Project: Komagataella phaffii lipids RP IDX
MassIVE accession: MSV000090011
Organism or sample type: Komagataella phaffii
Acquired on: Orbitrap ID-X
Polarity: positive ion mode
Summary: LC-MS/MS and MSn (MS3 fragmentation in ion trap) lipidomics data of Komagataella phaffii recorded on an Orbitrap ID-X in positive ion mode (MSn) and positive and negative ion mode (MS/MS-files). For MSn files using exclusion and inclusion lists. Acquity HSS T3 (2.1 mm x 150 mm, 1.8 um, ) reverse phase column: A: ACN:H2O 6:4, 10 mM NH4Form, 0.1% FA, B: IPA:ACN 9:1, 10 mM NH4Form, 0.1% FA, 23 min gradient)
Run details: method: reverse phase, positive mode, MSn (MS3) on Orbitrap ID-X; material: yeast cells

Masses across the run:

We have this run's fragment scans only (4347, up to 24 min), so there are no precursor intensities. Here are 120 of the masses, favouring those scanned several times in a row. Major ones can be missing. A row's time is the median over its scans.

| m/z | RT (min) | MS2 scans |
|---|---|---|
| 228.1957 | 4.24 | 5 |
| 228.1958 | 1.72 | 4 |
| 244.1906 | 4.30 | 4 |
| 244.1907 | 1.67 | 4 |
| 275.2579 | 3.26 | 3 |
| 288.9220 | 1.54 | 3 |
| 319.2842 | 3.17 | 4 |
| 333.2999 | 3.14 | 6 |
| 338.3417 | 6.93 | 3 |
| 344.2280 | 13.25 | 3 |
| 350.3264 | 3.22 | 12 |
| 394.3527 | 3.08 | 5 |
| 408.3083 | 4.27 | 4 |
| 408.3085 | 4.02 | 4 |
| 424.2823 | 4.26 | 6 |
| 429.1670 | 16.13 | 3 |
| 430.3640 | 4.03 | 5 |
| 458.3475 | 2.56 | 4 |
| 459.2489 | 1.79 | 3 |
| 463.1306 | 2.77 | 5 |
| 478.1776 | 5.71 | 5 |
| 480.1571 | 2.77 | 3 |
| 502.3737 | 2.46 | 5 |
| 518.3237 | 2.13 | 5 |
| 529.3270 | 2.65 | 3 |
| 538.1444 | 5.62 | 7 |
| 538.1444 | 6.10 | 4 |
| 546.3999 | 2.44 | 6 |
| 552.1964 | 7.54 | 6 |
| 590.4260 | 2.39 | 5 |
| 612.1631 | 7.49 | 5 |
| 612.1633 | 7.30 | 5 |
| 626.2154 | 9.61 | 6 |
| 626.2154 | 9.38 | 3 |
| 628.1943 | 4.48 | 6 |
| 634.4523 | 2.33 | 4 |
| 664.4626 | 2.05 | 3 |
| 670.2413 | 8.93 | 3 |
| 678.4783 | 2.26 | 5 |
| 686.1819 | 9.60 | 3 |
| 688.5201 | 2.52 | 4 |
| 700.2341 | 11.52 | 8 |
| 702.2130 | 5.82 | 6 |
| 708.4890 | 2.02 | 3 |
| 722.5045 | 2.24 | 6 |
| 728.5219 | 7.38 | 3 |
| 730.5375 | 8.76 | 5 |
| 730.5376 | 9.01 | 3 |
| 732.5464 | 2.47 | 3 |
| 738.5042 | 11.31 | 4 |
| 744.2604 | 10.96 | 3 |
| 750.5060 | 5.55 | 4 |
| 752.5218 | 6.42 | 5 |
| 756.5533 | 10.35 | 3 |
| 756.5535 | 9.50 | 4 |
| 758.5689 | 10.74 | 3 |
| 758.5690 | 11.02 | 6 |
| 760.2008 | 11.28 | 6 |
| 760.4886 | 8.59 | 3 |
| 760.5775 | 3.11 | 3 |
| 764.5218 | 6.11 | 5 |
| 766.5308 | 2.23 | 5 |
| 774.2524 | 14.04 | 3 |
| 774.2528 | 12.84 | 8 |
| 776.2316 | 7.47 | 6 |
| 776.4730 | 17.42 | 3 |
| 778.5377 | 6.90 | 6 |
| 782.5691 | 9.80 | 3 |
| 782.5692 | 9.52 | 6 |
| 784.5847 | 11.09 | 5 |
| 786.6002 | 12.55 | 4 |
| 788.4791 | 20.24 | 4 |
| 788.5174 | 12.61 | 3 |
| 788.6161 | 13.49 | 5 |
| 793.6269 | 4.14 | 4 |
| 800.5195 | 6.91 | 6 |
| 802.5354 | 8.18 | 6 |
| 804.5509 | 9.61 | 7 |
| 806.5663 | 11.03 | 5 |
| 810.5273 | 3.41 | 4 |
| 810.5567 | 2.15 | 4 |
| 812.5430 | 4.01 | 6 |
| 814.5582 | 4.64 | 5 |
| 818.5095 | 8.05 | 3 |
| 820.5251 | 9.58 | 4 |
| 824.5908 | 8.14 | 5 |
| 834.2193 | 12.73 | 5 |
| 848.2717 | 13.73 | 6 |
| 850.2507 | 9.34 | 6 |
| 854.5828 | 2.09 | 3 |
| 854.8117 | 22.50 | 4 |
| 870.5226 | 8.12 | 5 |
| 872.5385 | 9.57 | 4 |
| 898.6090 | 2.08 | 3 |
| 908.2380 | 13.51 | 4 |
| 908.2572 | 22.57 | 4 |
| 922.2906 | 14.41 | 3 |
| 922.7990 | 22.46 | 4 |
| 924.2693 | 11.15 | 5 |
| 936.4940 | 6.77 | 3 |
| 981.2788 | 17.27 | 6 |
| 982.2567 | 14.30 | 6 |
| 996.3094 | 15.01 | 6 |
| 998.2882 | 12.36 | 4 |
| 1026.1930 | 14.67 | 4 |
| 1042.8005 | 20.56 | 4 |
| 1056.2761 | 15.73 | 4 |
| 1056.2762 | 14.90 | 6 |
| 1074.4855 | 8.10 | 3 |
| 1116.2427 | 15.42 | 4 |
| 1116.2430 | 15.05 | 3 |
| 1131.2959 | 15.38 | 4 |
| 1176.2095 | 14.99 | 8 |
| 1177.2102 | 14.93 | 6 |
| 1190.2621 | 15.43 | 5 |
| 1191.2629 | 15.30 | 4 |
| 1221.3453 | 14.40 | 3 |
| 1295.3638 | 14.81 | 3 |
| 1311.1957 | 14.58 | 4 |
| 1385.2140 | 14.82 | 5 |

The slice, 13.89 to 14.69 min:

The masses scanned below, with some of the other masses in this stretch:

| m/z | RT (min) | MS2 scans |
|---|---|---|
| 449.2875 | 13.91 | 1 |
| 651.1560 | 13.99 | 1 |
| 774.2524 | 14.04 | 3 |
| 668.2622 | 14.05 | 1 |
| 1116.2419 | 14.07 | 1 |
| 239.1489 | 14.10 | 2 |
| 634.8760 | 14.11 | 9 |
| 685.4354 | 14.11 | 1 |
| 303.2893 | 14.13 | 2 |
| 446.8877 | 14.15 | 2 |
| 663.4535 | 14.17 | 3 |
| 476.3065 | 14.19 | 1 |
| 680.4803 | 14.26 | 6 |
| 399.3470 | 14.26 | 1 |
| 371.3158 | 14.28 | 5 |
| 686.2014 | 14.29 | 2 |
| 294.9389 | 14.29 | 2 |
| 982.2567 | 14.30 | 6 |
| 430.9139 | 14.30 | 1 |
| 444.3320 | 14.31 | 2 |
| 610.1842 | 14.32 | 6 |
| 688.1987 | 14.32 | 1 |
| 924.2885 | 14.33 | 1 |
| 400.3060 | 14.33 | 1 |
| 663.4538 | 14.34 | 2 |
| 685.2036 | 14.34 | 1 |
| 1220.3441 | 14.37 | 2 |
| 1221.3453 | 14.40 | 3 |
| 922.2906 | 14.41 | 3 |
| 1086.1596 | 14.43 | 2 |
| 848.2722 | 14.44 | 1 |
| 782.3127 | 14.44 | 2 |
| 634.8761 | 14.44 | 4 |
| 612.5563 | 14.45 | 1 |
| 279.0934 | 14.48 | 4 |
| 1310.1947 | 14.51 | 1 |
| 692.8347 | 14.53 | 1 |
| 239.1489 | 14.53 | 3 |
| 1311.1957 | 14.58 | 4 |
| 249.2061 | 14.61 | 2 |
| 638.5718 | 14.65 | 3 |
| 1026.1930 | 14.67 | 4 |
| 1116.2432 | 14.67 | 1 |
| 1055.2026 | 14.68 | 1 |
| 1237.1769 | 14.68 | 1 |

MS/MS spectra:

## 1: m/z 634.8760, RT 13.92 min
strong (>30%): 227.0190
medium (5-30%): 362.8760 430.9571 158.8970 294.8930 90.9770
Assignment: Likely salt cluster ion. (p = 0.65)

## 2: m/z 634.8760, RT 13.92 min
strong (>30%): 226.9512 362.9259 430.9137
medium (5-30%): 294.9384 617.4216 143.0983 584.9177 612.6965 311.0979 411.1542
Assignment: Likely salt cluster ion. (p = 0.80)

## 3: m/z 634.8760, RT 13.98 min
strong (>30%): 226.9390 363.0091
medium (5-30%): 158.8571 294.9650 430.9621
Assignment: Likely salt cluster ion. This scan alone may not settle the call. (p = 0.78)

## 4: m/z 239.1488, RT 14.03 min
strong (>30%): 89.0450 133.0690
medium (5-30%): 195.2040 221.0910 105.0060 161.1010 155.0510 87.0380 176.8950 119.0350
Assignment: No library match. No formula scored well. Mass differences fit C6H6 to 161.1010.

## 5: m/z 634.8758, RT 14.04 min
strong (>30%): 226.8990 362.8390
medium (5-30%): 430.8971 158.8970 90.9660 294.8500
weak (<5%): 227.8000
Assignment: Likely salt cluster ion. (p = 0.65)

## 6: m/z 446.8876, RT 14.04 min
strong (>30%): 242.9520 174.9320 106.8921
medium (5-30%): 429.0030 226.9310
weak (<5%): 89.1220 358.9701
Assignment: Likely inorganic or metal-containing ion. (p = 0.65)

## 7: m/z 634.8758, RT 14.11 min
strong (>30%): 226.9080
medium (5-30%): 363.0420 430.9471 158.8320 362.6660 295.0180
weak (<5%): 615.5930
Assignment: Likely salt cluster ion. This scan alone may not settle the call. (p = 0.78)

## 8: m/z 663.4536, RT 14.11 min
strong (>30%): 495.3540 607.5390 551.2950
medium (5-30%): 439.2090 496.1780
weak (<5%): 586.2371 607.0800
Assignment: Ion formula C42H64O4P+; adduct and structure open. This scan alone may not settle the call. Some main peaks are unassigned, so the spectrum may be mixed.

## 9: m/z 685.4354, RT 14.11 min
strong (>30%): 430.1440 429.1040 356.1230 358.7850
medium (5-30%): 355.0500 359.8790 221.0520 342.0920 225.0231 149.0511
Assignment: Ion formula C42H63NaO4P+; adduct and structure open. This ion alone may not settle the call.

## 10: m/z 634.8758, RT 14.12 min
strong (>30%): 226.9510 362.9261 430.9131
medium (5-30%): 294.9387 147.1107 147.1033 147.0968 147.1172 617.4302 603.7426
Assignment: Likely salt cluster ion. This scan alone may not settle the call. (p = 0.78)

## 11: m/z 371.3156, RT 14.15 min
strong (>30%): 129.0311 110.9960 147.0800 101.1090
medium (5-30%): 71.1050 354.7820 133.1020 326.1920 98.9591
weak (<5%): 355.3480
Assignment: Ion formula C22H43O4+; adduct and structure open. This scan alone may not settle the call. Some main peaks are unassigned, so the spectrum may be mixed.

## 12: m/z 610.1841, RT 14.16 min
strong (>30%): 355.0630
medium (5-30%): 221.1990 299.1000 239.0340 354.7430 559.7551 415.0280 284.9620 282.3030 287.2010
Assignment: Likely siloxane background ion. This scan alone may not settle the call. (p = 0.93)

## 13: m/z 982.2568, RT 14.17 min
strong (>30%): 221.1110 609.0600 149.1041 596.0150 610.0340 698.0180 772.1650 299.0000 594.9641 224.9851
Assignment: Likely siloxane background ion. This scan alone may not settle the call. (p = 0.93)

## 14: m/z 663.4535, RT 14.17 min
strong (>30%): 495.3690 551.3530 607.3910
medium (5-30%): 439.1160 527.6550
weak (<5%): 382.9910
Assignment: Ion formula C42H64O4P+; adduct and structure open. This scan alone may not settle the call. Some main peaks are unassigned, so the spectrum may be mixed.

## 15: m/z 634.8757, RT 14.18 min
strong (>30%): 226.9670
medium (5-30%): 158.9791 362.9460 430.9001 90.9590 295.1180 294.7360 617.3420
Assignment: Likely salt cluster ion. (p = 0.65)

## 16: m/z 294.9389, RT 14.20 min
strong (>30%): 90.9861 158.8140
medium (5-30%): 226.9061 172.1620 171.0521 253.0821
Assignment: Likely salt cluster ion. (p = 0.65)

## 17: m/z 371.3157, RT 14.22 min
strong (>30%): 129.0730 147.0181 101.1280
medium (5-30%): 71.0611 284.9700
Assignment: Ion formula C22H43O4+; adduct and structure open. This scan alone may not settle the call. Some main peaks are unassigned, so the spectrum may be mixed.

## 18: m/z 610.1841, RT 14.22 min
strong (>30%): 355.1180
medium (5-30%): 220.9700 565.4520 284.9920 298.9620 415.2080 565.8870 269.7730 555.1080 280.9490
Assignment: Likely siloxane background ion. This scan alone may not settle the call. (p = 0.93)

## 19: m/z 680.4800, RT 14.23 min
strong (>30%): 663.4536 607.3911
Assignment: Tentative composition C42H67NO4P+. This ion alone may not settle the call. (p = 0.77).
Fragment ions:
  m/z 663.4536 C42H64O4P+ (loss of NH3)
  m/z 607.3911 C38H56O4P+ (loss of C4H11N)

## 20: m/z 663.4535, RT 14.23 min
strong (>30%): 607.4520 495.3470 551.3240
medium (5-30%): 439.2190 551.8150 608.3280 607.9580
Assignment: Ion formula C42H64O4P+; adduct and structure open. This scan alone may not settle the call.

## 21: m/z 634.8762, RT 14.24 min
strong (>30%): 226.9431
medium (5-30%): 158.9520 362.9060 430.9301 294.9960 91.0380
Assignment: Likely salt cluster ion. (p = 0.65)

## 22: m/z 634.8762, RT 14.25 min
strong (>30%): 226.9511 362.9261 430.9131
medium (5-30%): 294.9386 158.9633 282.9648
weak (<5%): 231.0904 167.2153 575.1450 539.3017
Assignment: Likely salt cluster ion. (p = 0.80)

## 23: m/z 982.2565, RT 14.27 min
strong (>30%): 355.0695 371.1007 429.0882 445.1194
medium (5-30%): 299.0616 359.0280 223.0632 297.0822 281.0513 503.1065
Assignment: Likely siloxane background ion. (p = 0.95)

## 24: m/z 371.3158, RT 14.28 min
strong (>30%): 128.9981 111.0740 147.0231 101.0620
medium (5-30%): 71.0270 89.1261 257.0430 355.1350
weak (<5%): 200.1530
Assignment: Ion formula C22H43O4+; adduct and structure open. This scan alone may not settle the call. Some main peaks are unassigned, so the spectrum may be mixed.

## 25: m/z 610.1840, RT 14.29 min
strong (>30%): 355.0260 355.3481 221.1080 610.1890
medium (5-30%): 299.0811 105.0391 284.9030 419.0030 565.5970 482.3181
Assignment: Likely siloxane background ion. This scan alone may not settle the call. (p = 0.93)

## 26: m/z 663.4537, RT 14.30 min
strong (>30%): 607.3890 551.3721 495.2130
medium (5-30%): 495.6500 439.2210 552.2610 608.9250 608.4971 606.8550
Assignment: Ion formula C42H64O4P+; adduct and structure open. This scan alone may not settle the call.

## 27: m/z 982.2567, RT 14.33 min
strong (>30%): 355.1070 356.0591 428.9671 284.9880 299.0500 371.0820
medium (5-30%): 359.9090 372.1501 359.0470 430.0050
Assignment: Likely siloxane background ion. This scan alone may not settle the call. (p = 0.93)

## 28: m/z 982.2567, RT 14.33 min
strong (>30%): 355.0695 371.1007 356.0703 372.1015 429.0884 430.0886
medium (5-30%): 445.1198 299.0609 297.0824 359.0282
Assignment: Likely siloxane background ion. This scan alone may not settle the call. (p = 0.93)

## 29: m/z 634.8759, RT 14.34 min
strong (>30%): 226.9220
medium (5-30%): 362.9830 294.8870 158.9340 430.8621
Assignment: Likely salt cluster ion. (p = 0.65)

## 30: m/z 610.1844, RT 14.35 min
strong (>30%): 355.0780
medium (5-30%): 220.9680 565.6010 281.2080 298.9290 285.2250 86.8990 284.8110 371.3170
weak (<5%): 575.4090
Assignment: Likely siloxane background ion. This scan alone may not settle the call. (p = 0.93)

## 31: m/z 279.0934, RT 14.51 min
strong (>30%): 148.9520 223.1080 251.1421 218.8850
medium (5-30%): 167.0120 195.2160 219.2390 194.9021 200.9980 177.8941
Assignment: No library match. No formula scored well.

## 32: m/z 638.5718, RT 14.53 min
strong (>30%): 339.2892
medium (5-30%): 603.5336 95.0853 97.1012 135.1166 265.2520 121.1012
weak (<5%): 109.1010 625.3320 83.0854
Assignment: Level 3: DG 18:1_18:1 | C39H72O5 | [M+NH4]+.
Fragment ions:
  m/z 603.5336 C39H71O4+ (loss of H2O + NH3)
  m/z 339.2892 C21H39O3+
  m/z 265.2520 C18H33O+
  m/z 135.1166 C10H15+
  m/z 121.1012 C9H13+
  m/z 109.1010 C8H13+
  m/z 97.1012 C7H13+
  m/z 95.0853 C7H11+
  m/z 83.0854 C6H11+

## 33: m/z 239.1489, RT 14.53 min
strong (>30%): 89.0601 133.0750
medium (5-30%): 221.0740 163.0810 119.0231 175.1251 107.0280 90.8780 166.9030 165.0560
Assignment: Tentative composition C10H23O6+. (p = 0.57).
Candidates for C10H22O6 [M+H]+, with the chance of each:
  0.21 pentaethylene glycol, OCCOCCOCCOCCOCCO
  0.79 something else
Fragment ions:
  m/z 89.0601 C4H9O2+ (loss of C6H14O4)

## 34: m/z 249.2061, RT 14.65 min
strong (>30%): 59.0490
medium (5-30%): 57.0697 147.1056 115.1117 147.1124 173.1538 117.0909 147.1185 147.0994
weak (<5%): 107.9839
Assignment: C13H29O4+; most likely C13H28O4 as [M+H]+. No structure assigned. (p = 0.96). Class: Organooxygen compounds.
Candidates for C13H28O4 [M+H]+, with the chance of each:
  0.11 Tri(propylene glycol) butyl ether, CCCCOCC(C)OCC(C)OCC(C)O
  0.04 2-[2-(2-butoxypropoxy)propoxy]propan-1-ol, CCCCOC(C)COC(C)COC(C)CO
  0.03 3-[3-(3-butoxypropoxy)propoxy]propan-1-ol, CCCCOCCCOCCCOCCCO
  0.82 something else
Fragment ions:
  m/z 173.1538 C10H21O2+ (loss of C3H8O2)
  m/z 117.0909 C6H13O2+ (loss of C7H16O2)
  m/z 115.1117 C7H15O+ (loss of C6H14O3)
  m/z 59.0490 C3H7O+ (loss of C10H22O3)
  m/z 57.0697 C4H9+ (loss of C9H20O4)

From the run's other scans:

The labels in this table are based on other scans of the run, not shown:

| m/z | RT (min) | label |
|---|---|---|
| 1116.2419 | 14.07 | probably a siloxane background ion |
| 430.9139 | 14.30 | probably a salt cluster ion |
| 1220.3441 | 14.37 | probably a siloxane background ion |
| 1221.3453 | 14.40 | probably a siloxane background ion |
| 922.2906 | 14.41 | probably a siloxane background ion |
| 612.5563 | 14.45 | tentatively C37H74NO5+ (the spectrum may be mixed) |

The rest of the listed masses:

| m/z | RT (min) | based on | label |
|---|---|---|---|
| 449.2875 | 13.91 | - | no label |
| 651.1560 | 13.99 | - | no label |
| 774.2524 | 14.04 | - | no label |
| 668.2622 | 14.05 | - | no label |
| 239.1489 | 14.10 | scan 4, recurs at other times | no label (perhaps background, or a peak's tail) |
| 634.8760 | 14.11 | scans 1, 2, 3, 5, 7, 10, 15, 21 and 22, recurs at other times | probably a salt cluster ion (perhaps background, or a peak's tail) |
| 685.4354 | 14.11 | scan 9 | probably C42H63NaO4P+ |
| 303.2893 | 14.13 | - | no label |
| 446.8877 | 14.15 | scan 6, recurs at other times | probably an inorganic or metal-containing ion (perhaps background, or a peak's tail) |
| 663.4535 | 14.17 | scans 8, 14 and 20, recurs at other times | probably C42H64O4P+ (the spectrum may be mixed) (perhaps background, or a peak's tail) |
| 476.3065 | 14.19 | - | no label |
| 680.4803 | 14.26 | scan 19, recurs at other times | tentatively C42H67NO4P+ (perhaps background, or a peak's tail) |
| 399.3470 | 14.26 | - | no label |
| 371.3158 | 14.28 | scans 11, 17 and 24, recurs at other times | probably C22H43O4+ (the spectrum may be mixed) (perhaps background, or a peak's tail) |
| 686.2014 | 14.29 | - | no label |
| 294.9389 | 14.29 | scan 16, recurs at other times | probably a salt cluster ion (perhaps background, or a peak's tail) |
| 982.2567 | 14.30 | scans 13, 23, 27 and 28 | probably a siloxane background ion |
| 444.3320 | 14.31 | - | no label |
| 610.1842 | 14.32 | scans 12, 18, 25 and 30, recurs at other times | probably a siloxane background ion (perhaps background, or a peak's tail) |
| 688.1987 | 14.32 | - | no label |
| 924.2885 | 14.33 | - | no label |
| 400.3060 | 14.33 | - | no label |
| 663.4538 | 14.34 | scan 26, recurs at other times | probably C42H64O4P+ (perhaps background, or a peak's tail) |
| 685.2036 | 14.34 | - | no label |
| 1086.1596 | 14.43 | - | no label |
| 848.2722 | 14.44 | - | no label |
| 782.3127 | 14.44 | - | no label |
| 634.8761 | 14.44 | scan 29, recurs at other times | probably a salt cluster ion (perhaps background, or a peak's tail) |
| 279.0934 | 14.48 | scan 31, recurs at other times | no label (perhaps background, or a peak's tail) |
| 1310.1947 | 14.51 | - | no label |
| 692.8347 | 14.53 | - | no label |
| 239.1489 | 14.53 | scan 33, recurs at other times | tentatively C10H23O6+ (perhaps background, or a peak's tail) |
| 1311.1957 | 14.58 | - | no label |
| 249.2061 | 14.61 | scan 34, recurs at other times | probably C13H28O4 [M+H]+ (perhaps background, or a peak's tail) |
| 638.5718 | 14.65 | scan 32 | DG 18:1_18:1, C39H72O5 [M+NH4]+ |
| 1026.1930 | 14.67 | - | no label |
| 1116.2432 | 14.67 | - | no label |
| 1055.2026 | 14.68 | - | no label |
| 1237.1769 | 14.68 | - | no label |